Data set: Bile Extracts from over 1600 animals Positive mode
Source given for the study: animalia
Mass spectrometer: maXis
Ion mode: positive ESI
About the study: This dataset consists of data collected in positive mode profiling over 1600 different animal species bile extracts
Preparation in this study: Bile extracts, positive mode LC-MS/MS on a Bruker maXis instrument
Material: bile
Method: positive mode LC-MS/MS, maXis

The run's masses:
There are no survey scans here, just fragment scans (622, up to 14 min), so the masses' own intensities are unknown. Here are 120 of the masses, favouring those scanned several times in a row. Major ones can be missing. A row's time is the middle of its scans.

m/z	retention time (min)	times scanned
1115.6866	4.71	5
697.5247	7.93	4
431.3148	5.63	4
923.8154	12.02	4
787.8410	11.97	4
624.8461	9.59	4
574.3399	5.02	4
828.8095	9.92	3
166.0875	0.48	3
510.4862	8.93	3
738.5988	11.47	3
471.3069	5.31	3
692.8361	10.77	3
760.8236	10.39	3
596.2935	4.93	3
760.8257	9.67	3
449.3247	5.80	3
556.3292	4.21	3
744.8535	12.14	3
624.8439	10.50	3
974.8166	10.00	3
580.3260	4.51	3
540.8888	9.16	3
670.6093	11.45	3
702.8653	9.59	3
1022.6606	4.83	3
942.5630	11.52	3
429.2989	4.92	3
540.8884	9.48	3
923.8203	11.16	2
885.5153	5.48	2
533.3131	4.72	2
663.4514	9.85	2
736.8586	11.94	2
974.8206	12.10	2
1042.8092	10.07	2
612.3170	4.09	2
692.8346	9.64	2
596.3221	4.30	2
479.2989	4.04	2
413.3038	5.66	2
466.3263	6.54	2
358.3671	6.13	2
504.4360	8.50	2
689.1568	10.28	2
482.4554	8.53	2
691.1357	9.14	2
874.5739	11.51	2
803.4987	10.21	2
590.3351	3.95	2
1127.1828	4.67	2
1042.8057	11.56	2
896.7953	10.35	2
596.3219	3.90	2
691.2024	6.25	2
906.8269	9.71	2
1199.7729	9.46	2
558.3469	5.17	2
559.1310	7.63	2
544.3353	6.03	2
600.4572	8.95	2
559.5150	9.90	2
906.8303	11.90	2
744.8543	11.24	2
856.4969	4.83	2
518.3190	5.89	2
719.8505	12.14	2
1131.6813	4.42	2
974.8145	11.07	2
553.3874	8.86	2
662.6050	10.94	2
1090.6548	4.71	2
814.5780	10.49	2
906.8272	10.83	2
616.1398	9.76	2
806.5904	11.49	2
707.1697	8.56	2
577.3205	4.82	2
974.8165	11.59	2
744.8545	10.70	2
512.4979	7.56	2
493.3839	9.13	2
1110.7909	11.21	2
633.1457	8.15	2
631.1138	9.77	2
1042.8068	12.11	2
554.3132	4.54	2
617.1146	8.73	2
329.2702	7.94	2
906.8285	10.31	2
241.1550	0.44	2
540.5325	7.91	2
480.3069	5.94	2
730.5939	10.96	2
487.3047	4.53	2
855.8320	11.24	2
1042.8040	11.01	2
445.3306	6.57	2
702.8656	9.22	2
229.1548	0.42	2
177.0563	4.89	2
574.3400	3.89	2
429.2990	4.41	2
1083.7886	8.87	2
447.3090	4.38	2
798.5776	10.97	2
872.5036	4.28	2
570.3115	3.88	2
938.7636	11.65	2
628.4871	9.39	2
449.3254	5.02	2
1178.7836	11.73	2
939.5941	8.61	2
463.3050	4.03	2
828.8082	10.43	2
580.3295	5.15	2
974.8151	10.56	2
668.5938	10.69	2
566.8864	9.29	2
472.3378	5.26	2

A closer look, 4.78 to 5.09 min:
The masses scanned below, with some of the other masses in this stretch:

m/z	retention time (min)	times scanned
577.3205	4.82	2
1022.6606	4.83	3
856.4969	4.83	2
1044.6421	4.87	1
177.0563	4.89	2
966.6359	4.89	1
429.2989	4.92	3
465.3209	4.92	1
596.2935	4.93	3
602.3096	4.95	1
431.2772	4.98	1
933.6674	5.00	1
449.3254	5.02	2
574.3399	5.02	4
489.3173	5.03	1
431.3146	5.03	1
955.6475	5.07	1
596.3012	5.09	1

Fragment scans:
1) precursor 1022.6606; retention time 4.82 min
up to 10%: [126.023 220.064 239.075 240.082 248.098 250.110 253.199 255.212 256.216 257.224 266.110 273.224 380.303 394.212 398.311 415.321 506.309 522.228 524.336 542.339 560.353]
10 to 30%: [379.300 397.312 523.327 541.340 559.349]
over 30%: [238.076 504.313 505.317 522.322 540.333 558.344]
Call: Best ion formula, uncertain: C56H93N3NaO12+. This ion alone may not settle the call.

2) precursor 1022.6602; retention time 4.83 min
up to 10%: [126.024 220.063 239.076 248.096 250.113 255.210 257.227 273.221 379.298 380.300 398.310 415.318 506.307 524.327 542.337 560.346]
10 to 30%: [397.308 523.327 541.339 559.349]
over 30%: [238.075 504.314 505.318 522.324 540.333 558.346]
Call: Best ion formula, uncertain: C56H93N3NaO12+. This ion alone may not settle the call.

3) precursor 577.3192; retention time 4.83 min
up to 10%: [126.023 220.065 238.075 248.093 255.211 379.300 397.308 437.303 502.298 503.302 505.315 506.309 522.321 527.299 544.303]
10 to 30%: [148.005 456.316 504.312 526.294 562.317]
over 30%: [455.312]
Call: Best ion formula, uncertain: C30H50NaO7S+. This ion alone may not settle the call. Confidence 0.69.

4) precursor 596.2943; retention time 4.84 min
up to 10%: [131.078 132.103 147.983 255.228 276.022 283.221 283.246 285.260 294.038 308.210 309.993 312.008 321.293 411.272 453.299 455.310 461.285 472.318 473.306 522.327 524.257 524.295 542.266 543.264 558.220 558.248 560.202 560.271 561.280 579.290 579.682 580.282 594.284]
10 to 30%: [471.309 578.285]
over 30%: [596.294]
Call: Losses from the precursor: H2O to 578.285, 2 H2O to 560.271, 3 H2O to 542.266. Fragments with one fitting formula: 132.103 C6H14NO2+.

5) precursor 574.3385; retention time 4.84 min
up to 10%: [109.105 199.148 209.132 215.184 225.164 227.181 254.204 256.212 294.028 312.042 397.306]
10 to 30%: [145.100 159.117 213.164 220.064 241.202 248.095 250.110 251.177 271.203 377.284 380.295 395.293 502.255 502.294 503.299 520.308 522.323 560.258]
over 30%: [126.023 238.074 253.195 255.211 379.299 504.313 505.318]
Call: Best ion formula, uncertain: C29H52NO8S+. Confidence 0.54. Class: Steroids and steroid derivatives.
Peak assignments:
- 145.100 C11H13+
- 159.117 C12H15+
- 199.148 C15H19+
- 209.132 C16H17+
- 213.164 C16H21+
- 215.184 C13H27S+
- 220.064 C8H14NO4S+
- 225.164 C17H21+
- 238.074 C8H16NO5S+
- 248.095 C10H18NO4S+
- 250.110 C10H20NO4S+
- 251.177 C19H23+
- 253.195 C19H25+
- 255.211 C19H27+
- 271.203 C19H27O+
- 294.028 C9H12NO8S+
- 379.299 C27H39O+
- 395.293 C27H39O2+
- 397.306 C27H41O2+
- 520.308 C29H46NO5S+

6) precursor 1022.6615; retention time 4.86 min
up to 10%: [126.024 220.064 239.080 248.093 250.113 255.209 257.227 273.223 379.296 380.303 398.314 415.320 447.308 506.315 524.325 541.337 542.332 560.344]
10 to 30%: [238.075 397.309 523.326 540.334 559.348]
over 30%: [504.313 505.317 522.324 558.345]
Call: Best ion formula, uncertain: C56H93N3NaO12+. This ion alone may not settle the call. Confidence 0.65.

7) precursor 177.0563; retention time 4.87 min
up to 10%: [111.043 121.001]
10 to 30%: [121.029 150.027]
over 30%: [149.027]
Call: Best ion formula, uncertain: C7H13O3S+. Possibly formed in the source. Confidence 0.55.
Peak assignments:
- 111.043 C6H7O2+
- 149.027 C5H9O3S+

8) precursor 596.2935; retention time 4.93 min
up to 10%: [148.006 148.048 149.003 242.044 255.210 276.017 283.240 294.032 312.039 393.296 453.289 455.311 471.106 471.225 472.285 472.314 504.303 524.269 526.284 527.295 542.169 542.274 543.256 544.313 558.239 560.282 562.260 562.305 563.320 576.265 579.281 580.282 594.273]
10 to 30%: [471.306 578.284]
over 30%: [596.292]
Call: Losses from the precursor: H2O to 578.284. Tentative formulas, best first: C30H48NO7P2+, score 0.80. The first would be C30H47NO7P2 as [M+H]+. Assuming C30H48NO7P2+: peaks explained: 578.284 C30H46NO6P2+, 542.274 C27H46NO6P2+, 526.284 C27H46NO5P2+, 524.269 C27H44NO5P2+, 455.311 C29H43O4+, 393.296 C24H41O4+, 283.240 C21H31+, 276.017 C9H12NO5P2+, 255.210 C19H27+.

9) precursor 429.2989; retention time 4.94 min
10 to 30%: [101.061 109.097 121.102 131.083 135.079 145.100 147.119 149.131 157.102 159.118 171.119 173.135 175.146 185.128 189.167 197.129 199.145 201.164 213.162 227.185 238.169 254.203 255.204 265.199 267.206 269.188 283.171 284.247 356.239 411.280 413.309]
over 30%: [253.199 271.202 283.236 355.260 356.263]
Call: Best ion formula, uncertain: C27H41O4+. Some main peaks are unassigned, so the spectrum may be mixed.

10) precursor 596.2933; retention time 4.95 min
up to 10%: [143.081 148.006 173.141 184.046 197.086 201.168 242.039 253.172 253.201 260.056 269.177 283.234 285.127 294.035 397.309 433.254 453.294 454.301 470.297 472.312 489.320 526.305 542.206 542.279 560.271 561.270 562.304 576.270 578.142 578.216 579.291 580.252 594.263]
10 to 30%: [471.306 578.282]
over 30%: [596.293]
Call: Losses from the precursor: H2O to 578.282, 2 H2O to 560.271.

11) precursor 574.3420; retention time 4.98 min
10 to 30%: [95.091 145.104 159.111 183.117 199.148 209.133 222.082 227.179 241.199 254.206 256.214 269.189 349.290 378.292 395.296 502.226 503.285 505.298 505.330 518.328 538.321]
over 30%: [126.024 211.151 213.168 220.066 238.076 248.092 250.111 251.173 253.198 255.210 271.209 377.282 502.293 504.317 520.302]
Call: Likely formula C29H51NO8S ([M+H]+, ion C29H52NO8S+). Confidence 0.76. Class: Steroids and steroid derivatives.
Peak assignments:
- 145.104 C8H17S+
- 183.117 C14H15+
- 199.148 C15H19+
- 209.133 C16H17+
- 211.151 C13H23S+
- 213.168 C13H25S+
- 227.179 C17H23+
- 241.199 C15H29S+
- 248.092 C13H14NO4+
- 250.111 C10H20NO4S+
- 253.198 C16H29S+
- 255.210 C19H27+
- 269.189 C19H25O+
- 271.209 C16H31OS+
- 377.282 C27H37O+
- 503.285 C29H43O5S+
- 538.321 C29H48NO6S+

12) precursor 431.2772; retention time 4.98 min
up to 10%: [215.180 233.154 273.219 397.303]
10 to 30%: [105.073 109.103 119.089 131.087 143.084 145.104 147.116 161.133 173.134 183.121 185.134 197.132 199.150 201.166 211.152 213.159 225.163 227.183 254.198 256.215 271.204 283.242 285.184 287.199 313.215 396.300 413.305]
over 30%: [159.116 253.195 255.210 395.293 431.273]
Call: Best ion formula, uncertain: C24H40NaO5+.

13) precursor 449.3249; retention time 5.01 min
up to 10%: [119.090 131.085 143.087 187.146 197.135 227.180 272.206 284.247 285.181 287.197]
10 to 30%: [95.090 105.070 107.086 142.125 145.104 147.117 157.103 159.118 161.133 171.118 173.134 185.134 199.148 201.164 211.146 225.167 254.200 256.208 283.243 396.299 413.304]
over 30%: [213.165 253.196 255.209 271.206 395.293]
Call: Composition C27H45O5+; not identified further. Confidence 1.00. Class: Steroids and steroid derivatives.
Peak assignments:
- 105.070 C8H9+
- 107.086 C8H11+
- 131.085 C10H11+
- 147.117 C11H15+
- 159.118 C12H15+
- 161.133 C12H17+
- 171.118 C13H15+
- 173.134 C13H17+
- 187.146 C14H19+
- 199.148 C15H19+
- 201.164 C15H21+
- 211.146 C16H19+
- 213.165 C16H21+
- 227.180 C17H23+
- 255.209 C19H27+
- 271.206 C19H27O+
- 283.243 C21H31+
- 395.293 C27H39O2+
- 413.304 C27H41O3+
Ranked candidates:
- CC(CCC(O)C(C)C1C(O)CC2C3C(O)CC4CC(O)CCC4(C)C3CCC21C)C(=O)O as [M+H-H2O]+, p=0.17
- CC(CCC(O)C(C)C1CCC2C3C(O)CC4CC(O)CCC4(C)C3CC(O)C12C)C(=O)O as [M+H-H2O]+, p=0.09
- CC1CCC(C(C)C2CCC3C4C(O)CC5CC(O)CCC5(C)C4CC(O)C23C)OC1=O as [M+H]+, p=0.03
- CC(CCC(O)C(C)C(=O)O)C1C(O)CC2C3C(O)CC4CC(O)CCC4(C)C3CCC21C as [M+H-H2O]+, p=0.03
- none of these, p=0.68

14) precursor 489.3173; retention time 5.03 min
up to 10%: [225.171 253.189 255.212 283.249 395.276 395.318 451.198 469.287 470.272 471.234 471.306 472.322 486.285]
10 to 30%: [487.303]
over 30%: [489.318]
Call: Composition C27H46NaO6+; not identified further. A better scan would help confirm this.

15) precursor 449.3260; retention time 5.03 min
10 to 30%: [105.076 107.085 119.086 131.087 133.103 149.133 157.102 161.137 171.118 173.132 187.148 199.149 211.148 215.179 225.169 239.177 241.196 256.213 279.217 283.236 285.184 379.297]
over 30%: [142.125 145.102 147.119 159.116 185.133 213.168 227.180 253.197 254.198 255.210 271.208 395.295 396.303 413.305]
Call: Composition C27H45O5+; not identified further. Confidence 1.00. Class: Steroids and steroid derivatives.
Peak assignments:
- 107.085 C8H11+
- 119.086 C9H11+
- 145.102 C11H13+
- 149.133 C11H17+
- 157.102 C12H13+
- 159.116 C12H15+
- 173.132 C13H17+
- 185.133 C14H17+
- 187.148 C14H19+
- 199.149 C15H19+
- 211.148 C16H19+
- 215.179 C16H23+
- 227.180 C17H23+
- 239.177 C18H23+
- 241.196 C18H25+
- 255.210 C19H27+
- 271.208 C19H27O+
- 279.217 C14H31O5+
- 395.295 C27H39O2+
- 413.305 C27H41O3+
Ranked candidates:
- CC(CCC(O)C(C)C1C(O)CC2C3C(O)CC4CC(O)CCC4(C)C3CCC21C)C(=O)O as [M+H-H2O]+, p=0.17
- CC(CCC(O)C(C)C1CCC2C3C(O)CC4CC(O)CCC4(C)C3CC(O)C12C)C(=O)O as [M+H-H2O]+, p=0.09
- CC1CCC(C(C)C2CCC3C4C(O)CC5CC(O)CCC5(C)C4CC(O)C23C)OC1=O as [M+H]+, p=0.03
- CC(CCC(O)C(C)C(=O)O)C1C(O)CC2C3C(O)CC4CC(O)CCC4(C)C3CCC21C as [M+H-H2O]+, p=0.03
- none of these, p=0.68

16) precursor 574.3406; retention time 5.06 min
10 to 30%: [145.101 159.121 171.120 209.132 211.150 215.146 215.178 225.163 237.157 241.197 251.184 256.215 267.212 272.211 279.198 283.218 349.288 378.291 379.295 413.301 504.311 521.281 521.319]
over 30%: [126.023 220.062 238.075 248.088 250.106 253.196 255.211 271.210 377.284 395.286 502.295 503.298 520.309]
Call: [M+H]+ of C29H51NO8S; probably CC(CCC(O)C(C)C(=O)NCCS(=O)(=O)O)C1CCC2C3C(O)CC4CC(O)CCC4(C)C3CC(O)C12C or a near isomer. Confidence 0.84. Class: Steroids and steroid derivatives.
Peak assignments:
- 126.023 C2H8NO3S+
- 145.101 C11H13+
- 159.121 C9H19S+
- 171.120 C10H19S+
- 209.132 C16H17+
- 211.150 C13H23S+
- 215.146 C12H23OS+
- 215.178 C16H23+
- 225.163 C17H21+
- 238.075 C8H16NO5S+
- 241.197 C15H29S+
- 250.106 C13H16NO4+
- 255.211 C19H27+
- 271.210 C16H31OS+
- 279.198 C14H31O3S+
- 349.288 C26H37+
- 379.295 C27H39O+
- 413.301 C27H41O3+
- 520.309 C29H46NO5S+

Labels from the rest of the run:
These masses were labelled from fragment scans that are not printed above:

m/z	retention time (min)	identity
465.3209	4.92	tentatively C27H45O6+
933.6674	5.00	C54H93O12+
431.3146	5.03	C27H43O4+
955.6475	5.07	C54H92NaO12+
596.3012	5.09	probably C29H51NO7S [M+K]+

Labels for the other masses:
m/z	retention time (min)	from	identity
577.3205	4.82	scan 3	tentatively C30H50NaO7S+
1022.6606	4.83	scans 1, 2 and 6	tentatively C56H93N3NaO12+
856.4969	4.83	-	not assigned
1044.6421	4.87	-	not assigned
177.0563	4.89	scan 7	tentatively C7H13O3S+
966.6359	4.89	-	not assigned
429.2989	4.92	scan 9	tentatively C27H41O4+ (the spectrum may be mixed)
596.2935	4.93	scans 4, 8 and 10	not assigned
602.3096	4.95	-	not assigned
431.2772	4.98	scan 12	tentatively C24H40NaO5+
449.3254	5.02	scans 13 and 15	C27H45O5+
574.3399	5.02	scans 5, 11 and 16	likely CC(CCC(O)C(C)C(=O)NCCS(=O)(=O)O)C1CCC2C3C(O)CC4CC(O)CCC4(C)C3CC(O)C12C or an isomer, C29H51NO8S [M+H]+
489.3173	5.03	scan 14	probably C27H46NaO6+